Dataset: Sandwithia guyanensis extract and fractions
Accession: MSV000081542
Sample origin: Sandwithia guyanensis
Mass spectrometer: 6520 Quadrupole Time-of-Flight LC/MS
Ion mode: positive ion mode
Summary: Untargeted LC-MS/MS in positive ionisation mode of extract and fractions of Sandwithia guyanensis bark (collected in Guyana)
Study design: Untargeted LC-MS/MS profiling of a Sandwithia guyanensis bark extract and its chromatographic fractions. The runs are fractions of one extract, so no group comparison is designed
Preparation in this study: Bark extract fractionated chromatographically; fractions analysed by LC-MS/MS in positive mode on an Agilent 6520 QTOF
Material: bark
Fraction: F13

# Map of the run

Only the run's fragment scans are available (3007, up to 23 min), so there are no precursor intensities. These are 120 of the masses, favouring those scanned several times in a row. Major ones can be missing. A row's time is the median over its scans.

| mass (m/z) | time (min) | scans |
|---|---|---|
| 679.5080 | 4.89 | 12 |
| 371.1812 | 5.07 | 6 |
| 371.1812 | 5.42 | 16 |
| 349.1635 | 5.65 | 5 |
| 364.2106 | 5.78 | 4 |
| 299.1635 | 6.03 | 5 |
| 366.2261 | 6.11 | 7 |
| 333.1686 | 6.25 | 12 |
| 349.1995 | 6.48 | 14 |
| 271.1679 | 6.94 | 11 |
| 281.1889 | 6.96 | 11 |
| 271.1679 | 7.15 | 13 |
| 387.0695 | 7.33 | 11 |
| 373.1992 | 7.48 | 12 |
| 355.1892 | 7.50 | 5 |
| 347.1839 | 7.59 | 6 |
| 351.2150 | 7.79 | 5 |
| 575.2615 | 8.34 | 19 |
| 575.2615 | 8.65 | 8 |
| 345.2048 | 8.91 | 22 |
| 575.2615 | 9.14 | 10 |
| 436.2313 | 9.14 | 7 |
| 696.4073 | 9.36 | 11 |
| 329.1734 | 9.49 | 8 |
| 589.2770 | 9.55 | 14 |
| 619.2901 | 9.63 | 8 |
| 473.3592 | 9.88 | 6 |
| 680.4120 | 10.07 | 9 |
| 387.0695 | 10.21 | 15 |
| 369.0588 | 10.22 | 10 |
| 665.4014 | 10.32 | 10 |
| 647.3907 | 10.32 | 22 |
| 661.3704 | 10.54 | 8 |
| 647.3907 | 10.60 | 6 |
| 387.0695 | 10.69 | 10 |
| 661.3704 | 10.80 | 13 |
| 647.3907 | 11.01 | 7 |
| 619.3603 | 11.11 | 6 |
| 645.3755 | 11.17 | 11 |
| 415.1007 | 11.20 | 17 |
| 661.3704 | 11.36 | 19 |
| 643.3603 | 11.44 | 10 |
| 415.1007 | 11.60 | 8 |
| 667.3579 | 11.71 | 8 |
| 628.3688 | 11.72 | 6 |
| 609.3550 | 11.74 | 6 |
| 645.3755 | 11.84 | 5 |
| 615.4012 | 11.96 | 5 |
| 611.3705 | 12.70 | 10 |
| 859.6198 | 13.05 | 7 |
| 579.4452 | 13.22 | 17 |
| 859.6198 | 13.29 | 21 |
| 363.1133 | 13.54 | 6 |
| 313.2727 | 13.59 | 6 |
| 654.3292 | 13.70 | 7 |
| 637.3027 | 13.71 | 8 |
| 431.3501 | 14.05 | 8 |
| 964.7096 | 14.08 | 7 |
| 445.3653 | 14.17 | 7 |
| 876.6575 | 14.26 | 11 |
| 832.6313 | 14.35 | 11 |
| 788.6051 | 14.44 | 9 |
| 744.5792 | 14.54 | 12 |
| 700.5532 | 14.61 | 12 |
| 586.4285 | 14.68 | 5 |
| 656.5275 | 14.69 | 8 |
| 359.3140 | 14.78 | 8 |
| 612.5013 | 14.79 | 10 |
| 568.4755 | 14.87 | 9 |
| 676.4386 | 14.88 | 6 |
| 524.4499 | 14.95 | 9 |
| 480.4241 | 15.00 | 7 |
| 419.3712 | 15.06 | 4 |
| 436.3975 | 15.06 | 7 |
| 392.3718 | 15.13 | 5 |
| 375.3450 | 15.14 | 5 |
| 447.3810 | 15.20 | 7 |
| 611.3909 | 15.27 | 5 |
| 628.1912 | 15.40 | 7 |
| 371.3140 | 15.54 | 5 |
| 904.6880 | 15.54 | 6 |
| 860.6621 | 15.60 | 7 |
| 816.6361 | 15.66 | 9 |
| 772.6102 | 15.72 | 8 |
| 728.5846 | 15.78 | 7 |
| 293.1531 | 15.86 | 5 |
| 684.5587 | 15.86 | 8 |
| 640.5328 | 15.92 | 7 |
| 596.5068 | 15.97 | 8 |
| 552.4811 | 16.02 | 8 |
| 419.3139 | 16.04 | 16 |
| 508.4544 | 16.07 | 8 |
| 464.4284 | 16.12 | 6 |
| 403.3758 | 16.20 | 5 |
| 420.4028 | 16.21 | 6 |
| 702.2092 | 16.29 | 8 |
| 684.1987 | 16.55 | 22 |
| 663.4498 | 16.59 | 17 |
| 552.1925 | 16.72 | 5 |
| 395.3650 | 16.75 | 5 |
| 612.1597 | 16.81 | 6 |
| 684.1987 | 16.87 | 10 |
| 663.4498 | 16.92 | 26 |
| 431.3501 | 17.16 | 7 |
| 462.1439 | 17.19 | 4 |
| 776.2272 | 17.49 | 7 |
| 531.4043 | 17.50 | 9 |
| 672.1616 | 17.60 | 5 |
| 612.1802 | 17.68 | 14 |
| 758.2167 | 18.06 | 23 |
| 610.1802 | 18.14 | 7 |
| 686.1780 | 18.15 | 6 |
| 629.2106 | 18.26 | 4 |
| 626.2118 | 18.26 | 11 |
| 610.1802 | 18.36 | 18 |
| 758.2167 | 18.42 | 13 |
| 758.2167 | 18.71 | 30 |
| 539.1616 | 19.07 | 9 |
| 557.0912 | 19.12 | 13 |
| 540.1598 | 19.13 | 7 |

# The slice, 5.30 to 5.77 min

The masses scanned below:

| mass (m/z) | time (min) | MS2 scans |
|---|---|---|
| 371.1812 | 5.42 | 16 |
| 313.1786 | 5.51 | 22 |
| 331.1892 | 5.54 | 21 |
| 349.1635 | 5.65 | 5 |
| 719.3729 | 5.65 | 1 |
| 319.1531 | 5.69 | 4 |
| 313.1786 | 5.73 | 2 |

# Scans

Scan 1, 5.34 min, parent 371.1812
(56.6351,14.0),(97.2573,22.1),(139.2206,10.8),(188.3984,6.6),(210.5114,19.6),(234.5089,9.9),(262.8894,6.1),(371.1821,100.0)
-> Best ion formula, uncertain: C20H28NaO5+. A better scan would help confirm this.

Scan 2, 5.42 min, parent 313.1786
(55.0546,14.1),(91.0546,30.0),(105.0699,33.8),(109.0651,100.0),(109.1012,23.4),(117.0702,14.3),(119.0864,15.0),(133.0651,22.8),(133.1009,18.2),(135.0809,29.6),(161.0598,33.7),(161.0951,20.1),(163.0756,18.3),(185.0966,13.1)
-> Ion formula C20H25O3+; adduct and structure open.
Peak formulas, by exact mass: m/z 55.0546 C4H7+; m/z 91.0546 C7H7+; m/z 105.0699 C8H9+; m/z 109.0651 C7H9O+; m/z 109.1012 C8H13+; m/z 117.0702 C9H9+; m/z 119.0864 C9H11+; m/z 133.0651 C9H9O+; m/z 133.1009 C10H13+; m/z 135.0809 C9H11O+; m/z 161.0598 C10H9O2+; m/z 163.0756 C10H11O2+; m/z 185.0966 C13H13O+

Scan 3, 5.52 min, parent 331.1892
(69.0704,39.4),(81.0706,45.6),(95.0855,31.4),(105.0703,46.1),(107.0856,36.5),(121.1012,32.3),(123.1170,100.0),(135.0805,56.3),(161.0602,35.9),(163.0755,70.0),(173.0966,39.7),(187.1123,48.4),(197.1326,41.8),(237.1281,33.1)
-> Ion formula C20H27O4+; adduct and structure open.
Peak formulas, by exact mass: m/z 69.0704 C5H9+; m/z 81.0706 C6H9+; m/z 95.0855 C7H11+; m/z 105.0703 C8H9+; m/z 107.0856 C8H11+; m/z 121.1012 C9H13+; m/z 123.1170 C9H15+; m/z 135.0805 C9H11O+; m/z 161.0602 C10H9O2+; m/z 163.0755 C10H11O2+; m/z 173.0966 C12H13O+; m/z 187.1123 C13H15O+; m/z 197.1326 C15H17+; m/z 237.1281 C17H17O+

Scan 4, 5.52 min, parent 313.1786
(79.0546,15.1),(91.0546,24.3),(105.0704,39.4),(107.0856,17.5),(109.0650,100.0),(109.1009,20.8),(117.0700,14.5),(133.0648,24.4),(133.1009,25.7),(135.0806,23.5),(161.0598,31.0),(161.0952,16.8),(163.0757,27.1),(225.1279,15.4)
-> Ion formula C20H25O3+; adduct and structure open.
Peak formulas, by exact mass: m/z 79.0546 C6H7+; m/z 91.0546 C7H7+; m/z 105.0704 C8H9+; m/z 107.0856 C8H11+; m/z 109.0650 C7H9O+; m/z 109.1009 C8H13+; m/z 117.0700 C9H9+; m/z 133.0648 C9H9O+; m/z 133.1009 C10H13+; m/z 135.0806 C9H11O+; m/z 161.0598 C10H9O2+; m/z 161.0952 C11H13O+; m/z 163.0757 C10H11O2+; m/z 225.1279 C16H17O+ (loss of C4H8O2)

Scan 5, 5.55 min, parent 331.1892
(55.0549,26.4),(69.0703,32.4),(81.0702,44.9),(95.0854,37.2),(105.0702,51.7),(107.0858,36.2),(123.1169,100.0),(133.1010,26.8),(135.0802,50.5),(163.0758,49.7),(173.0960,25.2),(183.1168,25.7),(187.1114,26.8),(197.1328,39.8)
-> Ion formula C20H27O4+; adduct and structure open.
Peak formulas, by exact mass: m/z 55.0549 C4H7+; m/z 69.0703 C5H9+; m/z 81.0702 C6H9+; m/z 95.0854 C7H11+; m/z 105.0702 C8H9+; m/z 107.0858 C8H11+; m/z 123.1169 C9H15+; m/z 133.1010 C10H13+; m/z 135.0802 C9H11O+; m/z 163.0758 C10H11O2+; m/z 173.0960 C12H13O+; m/z 183.1168 C14H15+; m/z 187.1114 C13H15O+; m/z 197.1328 C15H17+

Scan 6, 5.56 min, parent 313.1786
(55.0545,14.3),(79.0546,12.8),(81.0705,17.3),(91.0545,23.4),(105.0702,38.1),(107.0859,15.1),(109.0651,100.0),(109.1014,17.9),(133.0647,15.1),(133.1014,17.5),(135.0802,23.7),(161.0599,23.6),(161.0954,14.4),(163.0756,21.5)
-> Level 3: related to the [M+H]+ ion of Norethindrone, C#CC1(O)CCC2C3CCC4=CC(=O)CCC4C3CCC21C, with +O -H2 (+13.9793 Da). Ion C20H25O3+, neutral C20H24O3. The formula is firmer than the structure.
Peak formulas, by exact mass: m/z 79.0546 C6H7+; m/z 81.0705 C6H9+; m/z 91.0545 C7H7+; m/z 105.0702 C8H9+; m/z 107.0859 C8H11+; m/z 109.0651 C7H9O+; m/z 109.1014 C8H13+; m/z 133.0647 C9H9O+; m/z 133.1014 C10H13+; m/z 135.0802 C9H11O+; m/z 161.0599 C10H9O2+; m/z 161.0954 C11H13O+; m/z 163.0756 C10H11O2+

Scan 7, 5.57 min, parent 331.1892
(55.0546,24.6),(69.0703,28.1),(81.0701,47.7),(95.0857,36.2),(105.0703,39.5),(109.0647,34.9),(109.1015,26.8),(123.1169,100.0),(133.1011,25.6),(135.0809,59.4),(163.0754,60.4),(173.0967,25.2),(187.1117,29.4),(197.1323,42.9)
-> C20H27O4+; most likely C20H26O4 as [M+H]+. No structure assigned.
Peak formulas, by exact mass: m/z 55.0546 C4H7+; m/z 69.0703 C5H9+; m/z 81.0701 C6H9+; m/z 95.0857 C7H11+; m/z 105.0703 C8H9+; m/z 109.0647 C7H9O+; m/z 109.1015 C8H13+; m/z 123.1169 C9H15+; m/z 133.1011 C10H13+; m/z 135.0809 C9H11O+; m/z 163.0754 C10H11O2+; m/z 173.0967 C12H13O+; m/z 187.1117 C13H15O+; m/z 197.1323 C15H17+

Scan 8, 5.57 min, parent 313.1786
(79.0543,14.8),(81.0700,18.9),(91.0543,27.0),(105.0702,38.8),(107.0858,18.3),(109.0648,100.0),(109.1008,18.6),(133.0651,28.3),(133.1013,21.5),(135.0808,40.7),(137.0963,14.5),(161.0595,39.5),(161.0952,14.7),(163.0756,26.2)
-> Ion formula C20H25O3+; adduct and structure open.
Peak formulas, by exact mass: m/z 79.0543 C6H7+; m/z 81.0700 C6H9+; m/z 91.0543 C7H7+; m/z 105.0702 C8H9+; m/z 107.0858 C8H11+; m/z 109.0648 C7H9O+; m/z 109.1008 C8H13+; m/z 133.0651 C9H9O+; m/z 133.1013 C10H13+; m/z 135.0808 C9H11O+; m/z 137.0963 C9H13O+; m/z 161.0595 C10H9O2+; m/z 161.0952 C11H13O+; m/z 163.0756 C10H11O2+

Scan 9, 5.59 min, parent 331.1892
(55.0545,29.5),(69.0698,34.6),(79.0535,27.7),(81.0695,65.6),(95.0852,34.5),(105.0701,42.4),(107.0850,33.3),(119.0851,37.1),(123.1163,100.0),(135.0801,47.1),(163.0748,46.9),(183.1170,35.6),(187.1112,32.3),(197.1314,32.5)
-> C20H27O4+; most likely C20H26O4 as [M+H]+. No structure assigned.
Peak formulas, by exact mass: m/z 55.0545 C4H7+; m/z 69.0698 C5H9+; m/z 79.0535 C6H7+; m/z 81.0695 C6H9+; m/z 95.0852 C7H11+; m/z 105.0701 C8H9+; m/z 107.0850 C8H11+; m/z 119.0851 C9H11+; m/z 123.1163 C9H15+; m/z 135.0801 C9H11O+; m/z 163.0748 C10H11O2+; m/z 183.1170 C14H15+; m/z 187.1112 C13H15O+

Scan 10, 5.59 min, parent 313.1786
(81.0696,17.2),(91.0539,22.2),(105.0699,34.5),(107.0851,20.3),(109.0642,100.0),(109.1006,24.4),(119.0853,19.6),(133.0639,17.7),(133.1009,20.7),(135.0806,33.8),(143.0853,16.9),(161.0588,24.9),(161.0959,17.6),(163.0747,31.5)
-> Ion formula C20H25O3+; adduct and structure open.
Peak formulas, by exact mass: m/z 81.0696 C6H9+; m/z 91.0539 C7H7+; m/z 105.0699 C8H9+; m/z 107.0851 C8H11+; m/z 109.0642 C7H9O+; m/z 109.1006 C8H13+; m/z 119.0853 C9H11+; m/z 133.0639 C9H9O+; m/z 133.1009 C10H13+; m/z 135.0806 C9H11O+; m/z 143.0853 C11H11+; m/z 161.0588 C10H9O2+; m/z 161.0959 C11H13O+; m/z 163.0747 C10H11O2+

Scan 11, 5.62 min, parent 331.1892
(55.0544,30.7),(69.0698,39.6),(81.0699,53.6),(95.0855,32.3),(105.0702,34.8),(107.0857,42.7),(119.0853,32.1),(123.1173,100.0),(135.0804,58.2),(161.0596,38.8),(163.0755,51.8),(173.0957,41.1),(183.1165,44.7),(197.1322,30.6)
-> Ion formula C20H27O4+; adduct and structure open.
Peak formulas, by exact mass: m/z 55.0544 C4H7+; m/z 69.0698 C5H9+; m/z 81.0699 C6H9+; m/z 95.0855 C7H11+; m/z 105.0702 C8H9+; m/z 107.0857 C8H11+; m/z 119.0853 C9H11+; m/z 123.1173 C9H15+; m/z 135.0804 C9H11O+; m/z 161.0596 C10H9O2+; m/z 163.0755 C10H11O2+; m/z 173.0957 C12H13O+; m/z 183.1165 C14H15+; m/z 197.1322 C15H17+

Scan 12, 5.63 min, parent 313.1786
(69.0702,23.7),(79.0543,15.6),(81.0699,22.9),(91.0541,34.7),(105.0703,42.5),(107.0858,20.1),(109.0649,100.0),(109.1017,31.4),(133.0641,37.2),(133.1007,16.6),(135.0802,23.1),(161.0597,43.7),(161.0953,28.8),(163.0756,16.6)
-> Ion formula C20H25O3+; adduct and structure open.
Peak formulas, by exact mass: m/z 69.0702 C5H9+; m/z 79.0543 C6H7+; m/z 81.0699 C6H9+; m/z 91.0541 C7H7+; m/z 105.0703 C8H9+; m/z 107.0858 C8H11+; m/z 109.0649 C7H9O+; m/z 109.1017 C8H13+; m/z 133.0641 C9H9O+; m/z 133.1007 C10H13+; m/z 135.0802 C9H11O+; m/z 161.0597 C10H9O2+; m/z 161.0953 C11H13O+; m/z 163.0756 C10H11O2+

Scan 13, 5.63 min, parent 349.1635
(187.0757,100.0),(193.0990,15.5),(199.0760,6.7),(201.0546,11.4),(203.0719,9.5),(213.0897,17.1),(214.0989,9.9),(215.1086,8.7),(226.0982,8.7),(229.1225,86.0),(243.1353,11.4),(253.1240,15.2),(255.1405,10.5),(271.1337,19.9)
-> C19H25O6+; most likely C19H24O6 as [M+H]+. No structure assigned.
Peak formulas, by exact mass: m/z 187.0757 C12H11O2+; m/z 199.0760 C13H11O2+; m/z 201.0546 C12H9O3+; m/z 229.1225 C15H17O2+; m/z 271.1337 C17H19O3+ (loss of C2H6O3)

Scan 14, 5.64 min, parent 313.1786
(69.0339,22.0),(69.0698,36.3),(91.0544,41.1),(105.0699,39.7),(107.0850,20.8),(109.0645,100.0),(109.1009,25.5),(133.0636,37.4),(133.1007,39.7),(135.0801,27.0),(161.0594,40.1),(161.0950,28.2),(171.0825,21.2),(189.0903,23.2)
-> Ion formula C20H25O3+; adduct and structure open.
Peak formulas, by exact mass: m/z 69.0339 C4H5O+; m/z 69.0698 C5H9+; m/z 91.0544 C7H7+; m/z 105.0699 C8H9+; m/z 107.0850 C8H11+; m/z 109.0645 C7H9O+; m/z 109.1009 C8H13+; m/z 133.1007 C10H13+; m/z 135.0801 C9H11O+; m/z 161.0594 C10H9O2+; m/z 189.0903 C12H13O2+

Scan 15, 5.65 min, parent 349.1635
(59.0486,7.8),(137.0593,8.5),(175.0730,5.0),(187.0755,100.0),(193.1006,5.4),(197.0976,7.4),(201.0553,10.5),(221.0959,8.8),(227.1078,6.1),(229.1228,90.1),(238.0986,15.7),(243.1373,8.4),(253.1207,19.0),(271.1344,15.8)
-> C19H25O6+; most likely C19H24O6 as [M+H]+. No structure assigned. A better scan would help confirm this.
Peak formulas, by exact mass: m/z 59.0486 C3H7O+; m/z 137.0593 C8H9O2+; m/z 187.0755 C12H11O2+; m/z 201.0553 C12H9O3+; m/z 221.0959 C16H13O+; m/z 227.1078 C15H15O2+; m/z 229.1228 C15H17O2+; m/z 238.0986 C16H14O2+•; m/z 243.1373 C16H19O2+

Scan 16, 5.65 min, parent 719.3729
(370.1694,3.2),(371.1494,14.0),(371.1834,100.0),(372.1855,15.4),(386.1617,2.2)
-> Best ion formula, uncertain: C40H56NaO10+.
Peak formulas, by exact mass: m/z 371.1494 C21H23O6+; m/z 371.1834 C20H28NaO5+

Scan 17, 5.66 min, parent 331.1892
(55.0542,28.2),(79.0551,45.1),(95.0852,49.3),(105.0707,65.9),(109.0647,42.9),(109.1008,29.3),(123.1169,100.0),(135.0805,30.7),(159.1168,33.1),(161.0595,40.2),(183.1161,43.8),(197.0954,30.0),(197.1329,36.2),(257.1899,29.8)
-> C20H27O4+; most likely C20H26O4 as [M+H]+. No structure assigned.
Peak formulas, by exact mass: m/z 55.0542 C4H7+; m/z 79.0551 C6H7+; m/z 95.0852 C7H11+; m/z 105.0707 C8H9+; m/z 109.0647 C7H9O+; m/z 109.1008 C8H13+; m/z 123.1169 C9H15+; m/z 135.0805 C9H11O+; m/z 159.1168 C12H15+; m/z 161.0595 C10H9O2+; m/z 183.1161 C14H15+; m/z 197.0954 C14H13O+; m/z 197.1329 C15H17+; m/z 257.1899 C18H25O+ (loss of C2H2O3)
Possible structures for C20H26O4 [M+H]+ (probability): Jolkinolide B, CC1=C2C3OC34CCC3C(C)(C)CCCC3(C)C4C3OC23OC1=O (11%); other (89%)

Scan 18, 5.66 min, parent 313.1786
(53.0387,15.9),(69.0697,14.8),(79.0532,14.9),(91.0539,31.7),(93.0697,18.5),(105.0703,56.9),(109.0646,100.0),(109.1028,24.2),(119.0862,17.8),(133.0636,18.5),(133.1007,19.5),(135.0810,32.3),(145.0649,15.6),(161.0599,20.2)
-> Ion formula C20H25O3+; adduct and structure open.
Peak formulas, by exact mass: m/z 53.0387 C4H5+; m/z 69.0697 C5H9+; m/z 91.0539 C7H7+; m/z 93.0697 C7H9+; m/z 105.0703 C8H9+; m/z 109.0646 C7H9O+; m/z 119.0862 C9H11+; m/z 133.1007 C10H13+; m/z 135.0810 C9H11O+; m/z 145.0649 C10H9O+; m/z 161.0599 C10H9O2+

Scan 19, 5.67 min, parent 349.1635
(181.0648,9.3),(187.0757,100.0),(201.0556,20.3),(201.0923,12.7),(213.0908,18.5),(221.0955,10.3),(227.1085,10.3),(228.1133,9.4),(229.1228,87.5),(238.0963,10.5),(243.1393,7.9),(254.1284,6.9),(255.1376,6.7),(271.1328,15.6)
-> C19H25O6+; most likely C19H24O6 as [M+H]+. No structure assigned.
Peak formulas, by exact mass: m/z 181.0648 C13H9O+; m/z 187.0757 C12H11O2+; m/z 201.0556 C12H9O3+; m/z 213.0908 C14H13O2+; m/z 221.0955 C16H13O+; m/z 229.1228 C15H17O2+; m/z 255.1376 C17H19O2+ (loss of C2H6O4); m/z 271.1328 C17H19O3+ (loss of C2H6O3)

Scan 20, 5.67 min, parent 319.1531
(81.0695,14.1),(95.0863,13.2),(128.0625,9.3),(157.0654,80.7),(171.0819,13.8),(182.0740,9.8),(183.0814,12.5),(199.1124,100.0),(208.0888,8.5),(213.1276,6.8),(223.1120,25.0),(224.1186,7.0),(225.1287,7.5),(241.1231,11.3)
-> C18H23O5+; most likely C18H22O5 as [M+H]+. No structure assigned.
Peak formulas, by exact mass: m/z 81.0695 C6H9+; m/z 95.0863 C7H11+; m/z 157.0654 C11H9O+; m/z 183.0814 C13H11O+; m/z 199.1124 C14H15O+; m/z 213.1276 C15H17O+; m/z 223.1120 C16H15O+; m/z 241.1231 C16H17O2+ (loss of C2H6O3)

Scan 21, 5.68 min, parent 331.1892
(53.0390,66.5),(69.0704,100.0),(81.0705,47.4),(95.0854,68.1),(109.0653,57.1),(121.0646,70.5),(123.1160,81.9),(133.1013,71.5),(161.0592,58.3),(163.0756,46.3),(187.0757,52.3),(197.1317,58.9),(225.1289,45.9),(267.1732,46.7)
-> C20H27O4+; most likely C20H26O4 as [M+H]+. No structure assigned.
Peak formulas, by exact mass: m/z 53.0390 C4H5+; m/z 69.0704 C5H9+; m/z 81.0705 C6H9+; m/z 95.0854 C7H11+; m/z 109.0653 C7H9O+; m/z 121.0646 C8H9O+; m/z 123.1160 C9H15+; m/z 133.1013 C10H13+; m/z 161.0592 C10H9O2+; m/z 163.0756 C10H11O2+; m/z 187.0757 C12H11O2+; m/z 197.1317 C15H17+; m/z 267.1732 C19H23O+ (loss of CH2O2 + H2O)

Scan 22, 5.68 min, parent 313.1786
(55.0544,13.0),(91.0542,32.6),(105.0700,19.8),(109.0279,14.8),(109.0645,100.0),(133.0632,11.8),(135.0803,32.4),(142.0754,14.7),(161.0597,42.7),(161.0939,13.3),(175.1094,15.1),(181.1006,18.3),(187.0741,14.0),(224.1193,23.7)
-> Ion formula C20H25O3+; adduct and structure open.
Peak formulas, by exact mass: m/z 55.0544 C4H7+; m/z 91.0542 C7H7+; m/z 105.0700 C8H9+; m/z 109.0279 C6H5O2+; m/z 109.0645 C7H9O+; m/z 135.0803 C9H11O+; m/z 161.0597 C10H9O2+; m/z 181.1006 C14H13+; m/z 224.1193 C16H16O+•

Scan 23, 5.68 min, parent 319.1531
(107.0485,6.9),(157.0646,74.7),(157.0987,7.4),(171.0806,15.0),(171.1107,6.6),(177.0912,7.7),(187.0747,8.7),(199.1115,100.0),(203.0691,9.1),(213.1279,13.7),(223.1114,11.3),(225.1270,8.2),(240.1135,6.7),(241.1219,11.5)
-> C18H23O5+; most likely C18H22O5 as [M+H]+. No structure assigned.
Peak formulas, by exact mass: m/z 107.0485 C7H7O+; m/z 157.0646 C11H9O+; m/z 171.0806 C12H11O+; m/z 177.0912 C11H13O2+; m/z 187.0747 C12H11O2+; m/z 199.1115 C14H15O+; m/z 213.1279 C15H17O+; m/z 223.1114 C16H15O+; m/z 225.1270 C16H17O+ (loss of C2H6O4); m/z 241.1219 C16H17O2+ (loss of C2H6O3)

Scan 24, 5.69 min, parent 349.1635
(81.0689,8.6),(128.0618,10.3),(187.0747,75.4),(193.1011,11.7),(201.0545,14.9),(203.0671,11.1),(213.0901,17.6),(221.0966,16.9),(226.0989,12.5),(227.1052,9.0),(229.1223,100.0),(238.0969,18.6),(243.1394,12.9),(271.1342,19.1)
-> C19H25O6+; most likely C19H24O6 as [M+H]+. No structure assigned.
Peak formulas, by exact mass: m/z 128.0618 C10H8+•; m/z 187.0747 C12H11O2+; m/z 201.0545 C12H9O3+; m/z 213.0901 C14H13O2+; m/z 221.0966 C16H13O+; m/z 226.0989 C15H14O2+•; m/z 229.1223 C15H17O2+; m/z 271.1342 C17H19O3+ (loss of C2H6O3)

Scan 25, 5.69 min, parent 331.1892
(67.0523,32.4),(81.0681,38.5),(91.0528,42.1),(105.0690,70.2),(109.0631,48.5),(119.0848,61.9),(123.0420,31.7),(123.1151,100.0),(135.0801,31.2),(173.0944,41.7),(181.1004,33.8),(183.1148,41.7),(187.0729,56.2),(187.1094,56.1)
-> C20H27O4+; most likely C20H26O4 as [M+H]+. No structure assigned. Much of the strong signal is not assigned to this ion.

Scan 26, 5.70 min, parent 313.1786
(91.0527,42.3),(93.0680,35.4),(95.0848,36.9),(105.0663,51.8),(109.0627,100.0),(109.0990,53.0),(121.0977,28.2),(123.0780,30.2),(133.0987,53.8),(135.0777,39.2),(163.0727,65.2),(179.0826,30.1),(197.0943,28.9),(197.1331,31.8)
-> Ion formula C20H25O3+; adduct and structure open. Much of the strong signal is not assigned to this ion.

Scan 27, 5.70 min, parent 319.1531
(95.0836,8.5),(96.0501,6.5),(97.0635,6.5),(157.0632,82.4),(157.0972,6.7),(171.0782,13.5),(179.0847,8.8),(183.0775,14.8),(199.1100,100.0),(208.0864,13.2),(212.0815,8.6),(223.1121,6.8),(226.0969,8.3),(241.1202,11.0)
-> Best ion formula, uncertain: C18H23O5+. A better scan would help confirm this.

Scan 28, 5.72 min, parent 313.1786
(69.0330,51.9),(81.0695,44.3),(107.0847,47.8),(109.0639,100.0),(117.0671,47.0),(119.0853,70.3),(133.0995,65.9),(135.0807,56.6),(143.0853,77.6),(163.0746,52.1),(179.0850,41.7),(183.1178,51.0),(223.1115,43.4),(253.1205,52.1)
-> Ion formula C20H25O3+; adduct and structure open.
Peak formulas, by exact mass: m/z 69.0330 C4H5O+; m/z 81.0695 C6H9+; m/z 107.0847 C8H11+; m/z 109.0639 C7H9O+; m/z 119.0853 C9H11+; m/z 135.0807 C9H11O+; m/z 143.0853 C11H11+; m/z 163.0746 C10H11O2+; m/z 179.0850 C14H11+; m/z 183.1178 C14H15+; m/z 223.1115 C16H15O+ (loss of C4H10O2)

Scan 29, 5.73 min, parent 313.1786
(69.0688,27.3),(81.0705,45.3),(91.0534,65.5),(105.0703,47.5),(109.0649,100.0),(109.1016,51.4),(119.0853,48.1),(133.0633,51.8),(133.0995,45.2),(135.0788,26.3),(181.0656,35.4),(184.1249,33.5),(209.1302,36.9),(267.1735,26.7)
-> Ion formula C20H25O3+; adduct and structure open.
Peak formulas, by exact mass: m/z 81.0705 C6H9+; m/z 91.0534 C7H7+; m/z 105.0703 C8H9+; m/z 109.0649 C7H9O+; m/z 109.1016 C8H13+; m/z 119.0853 C9H11+; m/z 181.0656 C13H9O+; m/z 184.1249 C14H16+•; m/z 267.1735 C19H23O+ (loss of CH2O2)

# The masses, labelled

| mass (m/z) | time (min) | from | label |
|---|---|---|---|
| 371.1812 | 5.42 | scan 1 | tentatively C20H28NaO5+ |
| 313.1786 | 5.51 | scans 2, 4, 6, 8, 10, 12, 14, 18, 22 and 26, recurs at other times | probably C20H24O3 [M+H]+ (perhaps background, or a peak's tail) |
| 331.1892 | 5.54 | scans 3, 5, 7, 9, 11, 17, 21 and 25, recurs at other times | probably C20H26O4 [M+H]+ (perhaps background, or a peak's tail) |
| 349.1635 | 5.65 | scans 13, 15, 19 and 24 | probably C19H24O6 [M+H]+ |
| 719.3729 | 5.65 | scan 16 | tentatively C40H56NaO10+ |
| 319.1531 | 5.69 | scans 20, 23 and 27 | probably C18H22O5 [M+H]+ |
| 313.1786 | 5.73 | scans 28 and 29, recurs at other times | C20H25O3+ (perhaps background, or a peak's tail) |